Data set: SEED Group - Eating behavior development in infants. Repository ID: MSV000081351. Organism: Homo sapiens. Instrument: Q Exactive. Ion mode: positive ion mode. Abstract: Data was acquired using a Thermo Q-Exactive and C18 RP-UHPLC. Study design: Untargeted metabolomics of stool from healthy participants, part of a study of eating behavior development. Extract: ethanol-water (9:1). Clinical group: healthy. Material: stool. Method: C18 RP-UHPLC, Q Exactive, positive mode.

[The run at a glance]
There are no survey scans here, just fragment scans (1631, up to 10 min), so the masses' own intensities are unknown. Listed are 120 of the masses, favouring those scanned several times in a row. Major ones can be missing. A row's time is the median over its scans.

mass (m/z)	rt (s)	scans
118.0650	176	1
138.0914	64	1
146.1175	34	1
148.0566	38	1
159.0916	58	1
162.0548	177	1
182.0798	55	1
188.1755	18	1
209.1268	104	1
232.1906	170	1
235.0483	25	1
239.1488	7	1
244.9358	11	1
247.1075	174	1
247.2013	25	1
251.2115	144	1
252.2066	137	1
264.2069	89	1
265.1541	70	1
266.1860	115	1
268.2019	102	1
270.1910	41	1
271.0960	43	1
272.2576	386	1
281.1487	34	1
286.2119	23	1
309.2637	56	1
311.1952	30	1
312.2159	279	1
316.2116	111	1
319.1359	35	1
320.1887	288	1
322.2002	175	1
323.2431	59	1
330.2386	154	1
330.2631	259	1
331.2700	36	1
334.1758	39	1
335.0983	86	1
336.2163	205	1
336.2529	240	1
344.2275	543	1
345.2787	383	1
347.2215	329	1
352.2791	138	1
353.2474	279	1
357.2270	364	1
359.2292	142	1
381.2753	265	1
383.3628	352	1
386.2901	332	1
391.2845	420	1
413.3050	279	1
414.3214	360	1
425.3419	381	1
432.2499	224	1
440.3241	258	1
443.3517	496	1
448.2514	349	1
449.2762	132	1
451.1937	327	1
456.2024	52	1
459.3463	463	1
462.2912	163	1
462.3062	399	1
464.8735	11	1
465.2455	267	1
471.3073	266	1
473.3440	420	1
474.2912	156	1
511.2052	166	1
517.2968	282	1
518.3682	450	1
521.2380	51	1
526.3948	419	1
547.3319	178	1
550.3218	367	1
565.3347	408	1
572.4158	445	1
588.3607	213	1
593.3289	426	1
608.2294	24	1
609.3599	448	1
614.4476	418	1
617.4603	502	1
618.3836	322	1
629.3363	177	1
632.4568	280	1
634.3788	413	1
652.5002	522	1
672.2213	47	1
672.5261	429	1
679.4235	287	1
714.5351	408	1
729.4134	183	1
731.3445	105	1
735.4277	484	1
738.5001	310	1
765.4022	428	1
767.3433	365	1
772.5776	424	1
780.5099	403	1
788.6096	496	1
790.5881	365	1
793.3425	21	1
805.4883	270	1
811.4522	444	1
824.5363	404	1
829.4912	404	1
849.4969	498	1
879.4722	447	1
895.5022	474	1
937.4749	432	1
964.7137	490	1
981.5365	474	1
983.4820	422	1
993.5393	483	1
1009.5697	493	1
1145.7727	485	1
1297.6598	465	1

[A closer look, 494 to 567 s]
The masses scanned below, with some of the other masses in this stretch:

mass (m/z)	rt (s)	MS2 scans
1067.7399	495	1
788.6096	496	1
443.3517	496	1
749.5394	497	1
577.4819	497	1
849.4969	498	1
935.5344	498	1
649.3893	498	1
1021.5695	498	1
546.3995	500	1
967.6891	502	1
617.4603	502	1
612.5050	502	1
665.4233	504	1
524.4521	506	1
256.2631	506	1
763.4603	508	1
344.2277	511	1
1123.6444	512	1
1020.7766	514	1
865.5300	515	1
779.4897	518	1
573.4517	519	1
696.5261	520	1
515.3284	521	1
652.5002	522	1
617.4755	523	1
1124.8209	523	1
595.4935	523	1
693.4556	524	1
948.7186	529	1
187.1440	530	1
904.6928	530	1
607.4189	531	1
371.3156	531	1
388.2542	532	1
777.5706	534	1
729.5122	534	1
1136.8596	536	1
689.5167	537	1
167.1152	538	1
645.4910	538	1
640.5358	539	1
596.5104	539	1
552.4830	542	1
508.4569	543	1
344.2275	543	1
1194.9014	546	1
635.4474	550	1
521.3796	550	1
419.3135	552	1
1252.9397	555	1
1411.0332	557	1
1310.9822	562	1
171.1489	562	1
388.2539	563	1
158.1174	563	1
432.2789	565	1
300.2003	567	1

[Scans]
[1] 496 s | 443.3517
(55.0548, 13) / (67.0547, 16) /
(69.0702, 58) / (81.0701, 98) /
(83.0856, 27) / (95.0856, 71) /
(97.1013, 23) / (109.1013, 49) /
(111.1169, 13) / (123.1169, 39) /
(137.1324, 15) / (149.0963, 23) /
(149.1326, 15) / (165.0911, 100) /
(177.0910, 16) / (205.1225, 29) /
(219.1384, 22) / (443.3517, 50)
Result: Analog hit: FA 22:1 | [M+H]+ | delta +104.0262 | +C7H4O. 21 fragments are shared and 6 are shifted. That gives C29H46O3 ([M+H]+). The formula is firmer than the structure.
Peak formulas, by exact mass:
  m/z 55.0548 C4H7+
  m/z 67.0547 C5H7+
  m/z 69.0702 C5H9+
  m/z 81.0701 C6H9+
  m/z 83.0856 C6H11+
  m/z 95.0856 C7H11+
  m/z 97.1013 C7H13+
  m/z 109.1013 C8H13+
  m/z 111.1169 C8H15+
  m/z 123.1169 C9H15+
  m/z 137.1324 C10H17+
  m/z 149.1326 C11H17+
  m/z 443.3517 precursor

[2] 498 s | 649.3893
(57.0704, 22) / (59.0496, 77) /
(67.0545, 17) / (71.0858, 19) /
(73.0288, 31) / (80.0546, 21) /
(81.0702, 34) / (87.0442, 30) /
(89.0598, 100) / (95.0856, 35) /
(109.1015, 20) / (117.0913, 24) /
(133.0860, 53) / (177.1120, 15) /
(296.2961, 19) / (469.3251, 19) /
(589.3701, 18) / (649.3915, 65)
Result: Losses from the precursor: C2H4O2 to 589.3701, C6H12O6 to 469.3251. By mass alone: 117.0913 C6H13O2+, 109.1015 C8H13+, 95.0856 C7H11+, 89.0598 C4H9O2+, 87.0442 C4H7O2+, 81.0702 C6H9+, 73.0288 C3H5O2+, 71.0858 C5H11+, 67.0545 C5H7+, 59.0496 C3H7O+, 57.0704 C4H9+.

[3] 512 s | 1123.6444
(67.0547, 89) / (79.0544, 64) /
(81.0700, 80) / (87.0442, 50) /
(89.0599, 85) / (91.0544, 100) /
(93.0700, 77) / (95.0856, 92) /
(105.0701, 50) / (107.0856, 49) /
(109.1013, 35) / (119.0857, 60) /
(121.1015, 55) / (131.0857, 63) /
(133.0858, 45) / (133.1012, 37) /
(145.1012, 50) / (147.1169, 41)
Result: By mass alone: 147.1169 C11H15+, 145.1012 C11H13+, 131.0857 C10H11+, 119.0857 C9H11+, 109.1013 C8H13+, 107.0856 C8H11+, 105.0701 C8H9+, 95.0856 C7H11+, 93.0700 C7H9+, 91.0544 C7H7+, 89.0599 C4H9O2+, 87.0442 C4H7O2+, 81.0700 C6H9+, 79.0544 C6H7+, 67.0547 C5H7+.

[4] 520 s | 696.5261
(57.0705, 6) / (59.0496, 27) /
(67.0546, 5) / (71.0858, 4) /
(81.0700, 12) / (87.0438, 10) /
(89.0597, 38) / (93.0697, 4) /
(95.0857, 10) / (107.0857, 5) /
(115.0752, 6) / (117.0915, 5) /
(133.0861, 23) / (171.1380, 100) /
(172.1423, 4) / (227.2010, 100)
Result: Ion C36H74NO11+, likely [M+NH4]+ of C36H70O11; structure open.
Peak formulas, by exact mass:
  m/z 57.0705 C4H9+
  m/z 59.0496 C3H7O+
  m/z 67.0546 C5H7+
  m/z 71.0858 C5H11+
  m/z 81.0700 C6H9+
  m/z 87.0438 C4H7O2+
  m/z 89.0597 C4H9O2+
  m/z 93.0697 C7H9+
  m/z 95.0857 C7H11+
  m/z 107.0857 C8H11+
  m/z 115.0752 C6H11O2+
  m/z 117.0915 C6H13O2+
  m/z 171.1380 C10H19O2+
  m/z 227.2010 C14H27O2+
Possible structures for C36H70O11 [M+NH4]+ (probability):
  CCCCCCCCCCCC(=O)OCCOCCOCCOCCOCCOCCOCCOCCOC(=O)CCCCCCC (0.19)
  none of these (0.81)

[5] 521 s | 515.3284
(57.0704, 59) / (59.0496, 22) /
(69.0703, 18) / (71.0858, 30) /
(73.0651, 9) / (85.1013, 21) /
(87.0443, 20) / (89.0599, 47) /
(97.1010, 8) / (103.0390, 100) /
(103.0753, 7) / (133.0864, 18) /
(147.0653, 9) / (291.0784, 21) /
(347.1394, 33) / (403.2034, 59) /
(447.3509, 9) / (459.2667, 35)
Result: Tentative composition C31H48O4P+.
Peak formulas, by exact mass:
  m/z 57.0704 C4H9+
  m/z 59.0496 C3H7O+
  m/z 69.0703 C5H9+
  m/z 71.0858 C5H11+
  m/z 73.0651 C4H9O+
  m/z 85.1013 C6H13+
  m/z 97.1010 C7H13+
  m/z 291.0784 C15H16O4P+
  m/z 347.1394 C19H24O4P+
  m/z 403.2034 C23H32O4P+
  m/z 459.2667 C27H40O4P+ loss of C4H8

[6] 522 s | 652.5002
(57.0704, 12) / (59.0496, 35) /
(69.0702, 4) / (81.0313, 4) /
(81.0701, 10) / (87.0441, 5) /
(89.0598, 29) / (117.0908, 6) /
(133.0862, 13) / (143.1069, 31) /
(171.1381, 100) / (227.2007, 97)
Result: Ion C34H70NO10+, likely [M+NH4]+ of C34H66O10; structure open. Class: Fatty Acyls. This scan alone may not settle the call.
Peak formulas, by exact mass:
  m/z 57.0704 C4H9+
  m/z 59.0496 C3H7O+
  m/z 69.0702 C5H9+
  m/z 81.0701 C6H9+
  m/z 87.0441 C4H7O2+
  m/z 117.0908 C6H13O2+
  m/z 143.1069 C8H15O2+
  m/z 171.1381 C10H19O2+
  m/z 227.2007 C14H27O2+
Possible structures for C34H66O10 [M+NH4]+ (probability):
  CCCCCCCCCCCC(=O)OCCOCCOCCOCCOCCOCCOCCOC(=O)CCCCCCC (0.43)
  CCCCCCCCCCCC(=O)OCCOCCOCCOCCOCCOCCOCCOC(=O)C(CC)CCCC (0.17)
  none of these (0.40)

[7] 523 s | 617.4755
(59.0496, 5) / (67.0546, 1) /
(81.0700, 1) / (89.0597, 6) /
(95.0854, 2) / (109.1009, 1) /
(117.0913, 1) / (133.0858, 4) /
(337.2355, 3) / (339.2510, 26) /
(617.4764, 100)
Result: Tentative composition C36H66NaO6+.
Peak formulas, by exact mass:
  m/z 59.0496 C3H7O+
  m/z 67.0546 C5H7+
  m/z 81.0700 C6H9+
  m/z 95.0854 C7H11+
  m/z 109.1009 C8H13+
  m/z 117.0913 C6H13O2+
  m/z 339.2510 C18H36NaO4+
  m/z 617.4764 precursor

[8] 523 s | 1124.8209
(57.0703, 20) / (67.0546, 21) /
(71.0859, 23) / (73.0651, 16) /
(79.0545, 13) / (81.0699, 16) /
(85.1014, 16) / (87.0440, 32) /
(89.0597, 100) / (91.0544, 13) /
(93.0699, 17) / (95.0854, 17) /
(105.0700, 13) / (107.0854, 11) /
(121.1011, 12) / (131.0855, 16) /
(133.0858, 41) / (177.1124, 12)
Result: Ion C56H118NO20+, likely [M+NH4]+ of C56H114O20; structure open. This scan alone may not settle the call.
Peak formulas, by exact mass:
  m/z 57.0703 C4H9+
  m/z 67.0546 C5H7+
  m/z 71.0859 C5H11+
  m/z 73.0651 C4H9O+
  m/z 79.0545 C6H7+
  m/z 81.0699 C6H9+
  m/z 85.1014 C6H13+
  m/z 87.0440 C4H7O2+
  m/z 89.0597 C4H9O2+
  m/z 91.0544 C7H7+
  m/z 93.0699 C7H9+
  m/z 95.0854 C7H11+
  m/z 105.0700 C8H9+
  m/z 107.0854 C8H11+
  m/z 131.0855 C10H11+
  m/z 177.1124 C8H17O4+
Possible structures for C56H114O20 [M+NH4]+ (probability):
  CCCCCCCCCCCCCCCCCCOCCOCCOCCOCCOCCOCCOCCOCCOCCOCCOCCOCCOCCOCCOCCOCCOCCOCCOCCO (0.30)
  none of these (0.70)

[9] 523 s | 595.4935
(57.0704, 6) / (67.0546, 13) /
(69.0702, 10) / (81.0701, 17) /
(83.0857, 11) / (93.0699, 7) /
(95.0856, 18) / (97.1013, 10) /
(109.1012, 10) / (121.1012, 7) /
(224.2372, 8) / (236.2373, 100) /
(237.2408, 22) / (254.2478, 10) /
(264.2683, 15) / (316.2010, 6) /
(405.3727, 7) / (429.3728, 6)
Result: Tentative composition C36H67O6+. This scan alone may not settle the call. Some main peaks are unassigned, so the spectrum may be mixed.

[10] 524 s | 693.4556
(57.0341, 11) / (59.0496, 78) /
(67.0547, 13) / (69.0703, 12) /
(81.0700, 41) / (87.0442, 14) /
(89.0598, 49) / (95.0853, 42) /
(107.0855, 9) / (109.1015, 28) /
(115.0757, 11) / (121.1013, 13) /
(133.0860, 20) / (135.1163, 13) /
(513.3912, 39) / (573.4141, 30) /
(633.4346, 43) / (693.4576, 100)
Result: Tentative composition C37H66NaO10+.
Peak formulas, by exact mass:
  m/z 57.0341 C3H5O+
  m/z 59.0496 C3H7O+
  m/z 67.0547 C5H7+
  m/z 69.0703 C5H9+
  m/z 81.0700 C6H9+
  m/z 87.0442 C4H7O2+
  m/z 95.0853 C7H11+
  m/z 107.0855 C8H11+
  m/z 109.1015 C8H13+
  m/z 115.0757 C6H11O2+
  m/z 135.1163 C10H15+
  m/z 513.3912 C31H54NaO4+
  m/z 633.4346 C35H62NaO8+ loss of C2H4O2
  m/z 693.4576 precursor

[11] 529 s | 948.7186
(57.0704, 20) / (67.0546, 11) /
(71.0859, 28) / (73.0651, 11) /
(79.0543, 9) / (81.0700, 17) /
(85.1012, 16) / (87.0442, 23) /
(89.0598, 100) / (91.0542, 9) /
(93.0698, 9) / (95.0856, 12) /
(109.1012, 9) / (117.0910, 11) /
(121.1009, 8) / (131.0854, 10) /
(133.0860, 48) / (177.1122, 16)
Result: Ion C48H102NO16+, likely [M+NH4]+ of C48H98O16; structure open. This scan alone may not settle the call.
Peak formulas, by exact mass:
  m/z 57.0704 C4H9+
  m/z 67.0546 C5H7+
  m/z 71.0859 C5H11+
  m/z 73.0651 C4H9O+
  m/z 79.0543 C6H7+
  m/z 81.0700 C6H9+
  m/z 85.1012 C6H13+
  m/z 87.0442 C4H7O2+
  m/z 89.0598 C4H9O2+
  m/z 91.0542 C7H7+
  m/z 93.0698 C7H9+
  m/z 95.0856 C7H11+
  m/z 109.1012 C8H13+
  m/z 117.0910 C6H13O2+
  m/z 131.0854 C10H11+
  m/z 177.1122 C8H17O4+
Possible structures for C48H98O16 [M+NH4]+ (probability):
  CCCCCCCCCCCCCCCCCCOCCOCCOCCOCCOCCOCCOCCOCCOCCOCCOCCOCCOCCOCCOCCO (0.39)
  none of these (0.61)

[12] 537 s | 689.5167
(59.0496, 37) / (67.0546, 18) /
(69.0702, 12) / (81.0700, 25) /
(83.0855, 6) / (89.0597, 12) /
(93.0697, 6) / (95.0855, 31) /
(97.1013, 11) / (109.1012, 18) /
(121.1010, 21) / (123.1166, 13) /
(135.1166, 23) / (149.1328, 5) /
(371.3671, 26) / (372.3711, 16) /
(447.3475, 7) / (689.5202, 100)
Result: Tentatively CCCCCCCCCCCCOCC(C)OCC(C)OCC(C)OCC(C)OCC(C)OCC(C)OCCOCCOCCO or a related isomer (C36H74O10, [M+Na]+). Class: Organooxygen compounds. Another ion of the same compound would help confirm this.
Peak formulas, by exact mass:
  m/z 59.0496 C3H7O+
  m/z 67.0546 C5H7+
  m/z 69.0702 C5H9+
  m/z 81.0700 C6H9+
  m/z 83.0855 C6H11+
  m/z 93.0697 C7H9+
  m/z 95.0855 C7H11+
  m/z 97.1013 C7H13+
  m/z 109.1012 C8H13+
  m/z 123.1166 C9H15+
  m/z 135.1166 C10H15+
  m/z 149.1328 C11H17+
  m/z 371.3671 C27H47+
  m/z 689.5202 precursor

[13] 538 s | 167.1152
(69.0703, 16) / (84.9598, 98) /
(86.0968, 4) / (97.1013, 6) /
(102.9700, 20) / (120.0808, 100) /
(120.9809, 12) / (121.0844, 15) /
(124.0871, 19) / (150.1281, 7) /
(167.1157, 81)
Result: By mass alone: 97.1013 C7H13+, 69.0703 C5H9+.

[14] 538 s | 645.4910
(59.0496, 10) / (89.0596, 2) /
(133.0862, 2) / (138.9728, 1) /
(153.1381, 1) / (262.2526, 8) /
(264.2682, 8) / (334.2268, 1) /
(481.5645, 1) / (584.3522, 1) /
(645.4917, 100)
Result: Ion formula C34H70NaO9+; adduct and structure open. Another ion of the same compound would help confirm this.

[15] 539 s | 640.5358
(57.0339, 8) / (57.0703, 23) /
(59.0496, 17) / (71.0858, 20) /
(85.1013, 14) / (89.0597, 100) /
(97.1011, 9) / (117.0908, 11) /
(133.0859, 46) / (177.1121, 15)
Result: Tentatively CCCCCCCCCCCCCCCCCCOCCOCCOCCOCCOCCOCCOCCOCCO or a related isomer (C34H70O9, [M+NH4]+). Class: Organooxygen compounds.
Peak formulas, by exact mass:
  m/z 57.0339 C3H5O+
  m/z 57.0703 C4H9+
  m/z 59.0496 C3H7O+
  m/z 71.0858 C5H11+
  m/z 85.1013 C6H13+
  m/z 97.1011 C7H13+
  m/z 117.0908 C6H13O2+

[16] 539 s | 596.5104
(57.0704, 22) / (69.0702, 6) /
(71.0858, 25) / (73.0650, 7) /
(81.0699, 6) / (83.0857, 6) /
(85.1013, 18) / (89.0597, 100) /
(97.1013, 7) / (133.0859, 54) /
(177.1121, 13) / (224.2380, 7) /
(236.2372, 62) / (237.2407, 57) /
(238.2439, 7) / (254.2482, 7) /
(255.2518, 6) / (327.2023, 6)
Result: Ion formula C32H70NO8+; adduct and structure open. Class: Organooxygen compounds. This scan alone may not settle the call.
Peak formulas, by exact mass:
  m/z 57.0704 C4H9+
  m/z 69.0702 C5H9+
  m/z 71.0858 C5H11+
  m/z 73.0650 C4H9O+
  m/z 81.0699 C6H9+
  m/z 83.0857 C6H11+
  m/z 85.1013 C6H13+
  m/z 97.1013 C7H13+
  m/z 224.2380 C15H30N+
  m/z 236.2372 C16H30N+
  m/z 254.2482 C16H32NO+
  m/z 327.2023 C14H31O8+

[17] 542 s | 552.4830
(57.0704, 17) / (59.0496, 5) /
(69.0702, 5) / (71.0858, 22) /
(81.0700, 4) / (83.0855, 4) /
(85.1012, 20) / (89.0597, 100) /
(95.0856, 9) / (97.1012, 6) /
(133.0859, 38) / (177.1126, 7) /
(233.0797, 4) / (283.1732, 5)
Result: Tentatively CCCCCCCCCCCCCCCCCCOCCOCCOCCOCCOCCOCCO or a related isomer (C30H62O7, [M+NH4]+). Class: Organooxygen compounds.
Peak formulas, by exact mass:
  m/z 57.0704 C4H9+
  m/z 59.0496 C3H7O+
  m/z 69.0702 C5H9+
  m/z 71.0858 C5H11+
  m/z 81.0700 C6H9+
  m/z 83.0855 C6H11+
  m/z 85.1012 C6H13+
  m/z 95.0856 C7H11+
  m/z 97.1012 C7H13+

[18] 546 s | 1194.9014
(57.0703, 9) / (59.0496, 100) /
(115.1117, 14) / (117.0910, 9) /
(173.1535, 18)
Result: By mass alone: 117.0910 C6H13O2+, 59.0496 C3H7O+, 57.0703 C4H9+.

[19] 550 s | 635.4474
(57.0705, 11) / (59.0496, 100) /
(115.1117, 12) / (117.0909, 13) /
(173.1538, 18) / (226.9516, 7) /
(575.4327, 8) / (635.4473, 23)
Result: Tentative composition C35H64NaO8+. This scan alone may not settle the call.
Peak formulas, by exact mass:
  m/z 57.0705 C4H9+
  m/z 59.0496 C3H7O+
  m/z 115.1117 C7H15O+
  m/z 117.0909 C6H13O2+
  m/z 173.1538 C10H21O2+
  m/z 575.4327 C35H59O6+
  m/z 635.4473 precursor

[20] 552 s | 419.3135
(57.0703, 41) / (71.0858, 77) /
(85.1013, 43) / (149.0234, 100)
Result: By mass alone: 85.1013 C6H13+, 71.0858 C5H11+, 57.0703 C4H9+. Tentative formulas, best first: C26H43O4+ 0.47. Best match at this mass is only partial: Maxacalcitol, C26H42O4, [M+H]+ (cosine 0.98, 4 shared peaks).

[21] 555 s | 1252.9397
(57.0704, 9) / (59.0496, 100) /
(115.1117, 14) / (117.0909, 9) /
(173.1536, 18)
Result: By mass alone: 59.0496 C3H7O+, 57.0704 C4H9+.

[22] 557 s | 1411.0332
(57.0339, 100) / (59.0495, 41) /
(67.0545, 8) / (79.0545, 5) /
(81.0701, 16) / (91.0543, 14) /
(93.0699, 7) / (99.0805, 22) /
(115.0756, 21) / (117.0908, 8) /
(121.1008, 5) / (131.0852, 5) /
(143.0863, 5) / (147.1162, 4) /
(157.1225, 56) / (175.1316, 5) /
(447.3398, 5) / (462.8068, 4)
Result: By mass alone: 157.1225 C9H17O2+, 143.0863 C11H11+, 131.0852 C10H11+, 115.0756 C6H11O2+, 99.0805 C6H11O+, 93.0699 C7H9+, 91.0543 C7H7+, 81.0701 C6H9+, 79.0545 C6H7+, 67.0545 C5H7+, 59.0495 C3H7O+, 57.0339 C3H5O+.

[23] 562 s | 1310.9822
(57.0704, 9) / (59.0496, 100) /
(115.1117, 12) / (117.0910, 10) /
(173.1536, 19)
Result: By mass alone: 59.0496 C3H7O+, 57.0704 C4H9+.

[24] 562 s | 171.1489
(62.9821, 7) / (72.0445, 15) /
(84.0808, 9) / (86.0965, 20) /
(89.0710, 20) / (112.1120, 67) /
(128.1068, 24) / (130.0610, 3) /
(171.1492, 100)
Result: Ion C9H19N2O+, likely [M+H]+ of C9H18N2O; structure open.
Peak formulas, by exact mass:
  m/z 72.0445 C3H6NO+ loss of C6H13N
  m/z 84.0808 C5H10N+ loss of C4H9NO
  m/z 86.0965 C5H12N+ loss of C4H7NO
  m/z 89.0710 C3H9N2O+ loss of C6H10
  m/z 112.1120 C7H14N+ loss of C2H5NO
  m/z 128.1068 C7H14NO+ loss of C2H5N
  m/z 171.1492 precursor

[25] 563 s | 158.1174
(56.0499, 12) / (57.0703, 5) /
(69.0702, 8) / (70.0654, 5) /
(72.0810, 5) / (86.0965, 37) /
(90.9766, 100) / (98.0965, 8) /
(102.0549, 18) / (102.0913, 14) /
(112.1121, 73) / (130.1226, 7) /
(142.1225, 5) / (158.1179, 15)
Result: Ion C8H16NO2+, likely [M+H]+ of C8H15NO2; structure open. Class: Carboxylic acids and derivatives.
Peak formulas, by exact mass:
  m/z 56.0499 C3H6N+
  m/z 57.0703 C4H9+
  m/z 69.0702 C5H9+ loss of C3H7NO2
  m/z 70.0654 C4H8N+ loss of C4H8O2
  m/z 72.0810 C4H10N+ loss of C4H6O2
  m/z 86.0965 C5H12N+ loss of C3H4O2
  m/z 98.0965 C6H12N+ loss of C2H4O2
  m/z 102.0549 C4H8NO2+ loss of C4H8
  m/z 102.0913 C5H12NO+ loss of C3H4O
  m/z 112.1121 C7H14N+ loss of CH2O2
  m/z 130.1226 C7H16NO+ loss of CO
  m/z 158.1179 precursor
Possible structures for C8H15NO2 [M+H]+ (probability):
  2-(ethenylamino)-4-methylpentanoic acid, C=CNC(CC(C)C)C(=O)O (0.07)
  2-methyl-4-(2-methylpropyl)-1,3-oxazolidin-5-one, CC(C)CC1NC(C)OC1=O (0.07)
  none of these (0.86)

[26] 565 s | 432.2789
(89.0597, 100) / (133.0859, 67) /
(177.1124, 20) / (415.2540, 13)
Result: Likely Nonaethylene glycol, OCCOCCOCCOCCOCCOCCOCCOCCOCCO (C18H38O10, [M+NH4]+). Class: Organooxygen compounds.
Peak formulas, by exact mass:
  m/z 89.0597 C4H9O2+ (*CCOCCO)
  m/z 177.1124 C8H17O4+ (*CCOCCOCCOCCO)
  m/z 415.2540 C18H39O10+ loss of NH3
Possible structures for C18H38O10 [M+NH4]+ (probability):
  Nonaethylene glycol, OCCOCCOCCOCCOCCOCCOCCOCCOCCO (0.87)
  none of these (0.13)

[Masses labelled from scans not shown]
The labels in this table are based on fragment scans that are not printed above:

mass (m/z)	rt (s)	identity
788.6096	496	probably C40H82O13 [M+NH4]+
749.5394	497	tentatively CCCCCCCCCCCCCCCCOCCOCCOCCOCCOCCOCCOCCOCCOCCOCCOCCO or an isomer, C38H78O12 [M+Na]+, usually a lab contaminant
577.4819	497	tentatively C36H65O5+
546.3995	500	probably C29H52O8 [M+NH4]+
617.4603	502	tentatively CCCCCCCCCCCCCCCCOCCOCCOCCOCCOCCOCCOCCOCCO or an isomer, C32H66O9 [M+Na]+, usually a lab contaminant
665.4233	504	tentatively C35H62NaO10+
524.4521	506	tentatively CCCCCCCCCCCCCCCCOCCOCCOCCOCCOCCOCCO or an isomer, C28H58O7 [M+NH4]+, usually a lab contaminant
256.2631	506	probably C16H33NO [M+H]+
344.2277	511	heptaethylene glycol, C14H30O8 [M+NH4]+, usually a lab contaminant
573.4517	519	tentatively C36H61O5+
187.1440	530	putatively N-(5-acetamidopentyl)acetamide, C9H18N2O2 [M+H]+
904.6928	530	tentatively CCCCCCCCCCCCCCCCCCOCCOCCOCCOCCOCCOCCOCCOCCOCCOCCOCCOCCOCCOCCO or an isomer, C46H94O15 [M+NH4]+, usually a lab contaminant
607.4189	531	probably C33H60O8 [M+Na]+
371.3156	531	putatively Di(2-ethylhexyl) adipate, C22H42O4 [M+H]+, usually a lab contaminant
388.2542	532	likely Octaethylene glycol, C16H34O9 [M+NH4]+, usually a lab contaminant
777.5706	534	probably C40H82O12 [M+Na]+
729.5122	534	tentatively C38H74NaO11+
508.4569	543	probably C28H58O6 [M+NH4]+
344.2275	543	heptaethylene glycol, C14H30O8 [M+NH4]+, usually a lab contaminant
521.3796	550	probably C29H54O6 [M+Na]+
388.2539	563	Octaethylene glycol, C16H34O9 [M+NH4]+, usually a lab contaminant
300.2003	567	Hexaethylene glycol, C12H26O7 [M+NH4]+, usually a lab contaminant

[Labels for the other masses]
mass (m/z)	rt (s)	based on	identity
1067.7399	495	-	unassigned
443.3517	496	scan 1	probably C29H46O3 [M+H]+
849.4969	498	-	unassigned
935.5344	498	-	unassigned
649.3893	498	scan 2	unassigned
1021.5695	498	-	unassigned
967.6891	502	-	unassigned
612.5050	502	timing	probably [M+NH4]+ of the molecule that gives 617.4603 (tentatively CCCCCCCCCCCCCCCCOCCOCCOCCOCCOCCOCCOCCOCCO or an isomer), usually a lab contaminant
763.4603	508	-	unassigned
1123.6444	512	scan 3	unassigned
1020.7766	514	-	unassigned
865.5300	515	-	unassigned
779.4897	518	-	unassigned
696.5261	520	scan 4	probably C36H70O11 [M+NH4]+
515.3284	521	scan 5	tentatively C31H48O4P+
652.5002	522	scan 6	probably C34H66O10 [M+NH4]+
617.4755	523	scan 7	tentatively C36H66NaO6+
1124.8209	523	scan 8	probably C56H114O20 [M+NH4]+
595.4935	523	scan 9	tentatively C36H67O6+ (the spectrum may be mixed)
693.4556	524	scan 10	tentatively C37H66NaO10+
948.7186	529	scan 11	probably C48H98O16 [M+NH4]+
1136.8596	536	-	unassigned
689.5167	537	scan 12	tentatively CCCCCCCCCCCCOCC(C)OCC(C)OCC(C)OCC(C)OCC(C)OCC(C)OCCOCCOCCO or an isomer, C36H74O10 [M+Na]+, usually a lab contaminant
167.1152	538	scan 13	unassigned
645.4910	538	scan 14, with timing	probably [M+Na]+ of the molecule that gives 640.5358 (tentatively CCCCCCCCCCCCCCCCCCOCCOCCOCCOCCOCCOCCOCCOCCO or an isomer), usually a lab contaminant
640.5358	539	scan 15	tentatively CCCCCCCCCCCCCCCCCCOCCOCCOCCOCCOCCOCCOCCOCCO or an isomer, C34H70O9 [M+NH4]+, usually a lab contaminant
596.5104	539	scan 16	probably C32H70NO8+
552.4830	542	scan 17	tentatively CCCCCCCCCCCCCCCCCCOCCOCCOCCOCCOCCOCCO or an isomer, C30H62O7 [M+NH4]+, usually a lab contaminant
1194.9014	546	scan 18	unassigned
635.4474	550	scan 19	tentatively C35H64NaO8+
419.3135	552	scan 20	unassigned
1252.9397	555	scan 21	unassigned
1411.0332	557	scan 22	unassigned
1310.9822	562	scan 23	unassigned
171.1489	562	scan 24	probably C9H18N2O [M+H]+
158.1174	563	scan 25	probably C8H15NO2 [M+H]+
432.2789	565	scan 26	likely Nonaethylene glycol, C18H38O10 [M+NH4]+, usually a lab contaminant

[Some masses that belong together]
- At 502 s, 2 masses probably come from one molecule, tentatively CCCCCCCCCCCCCCCCOCCOCCOCCOCCOCCOCCOCCOCCO or an isomer (C32H66O9), usually a lab contaminant: 617.4603 [M+Na]+ and 612.5050 [M+NH4]+.
- At 539 s, 2 masses probably come from one molecule, tentatively CCCCCCCCCCCCCCCCCCOCCOCCOCCOCCOCCOCCOCCOCCO or an isomer (C34H70O9), usually a lab contaminant: 640.5358 [M+NH4]+ and 645.4910 [M+Na]+.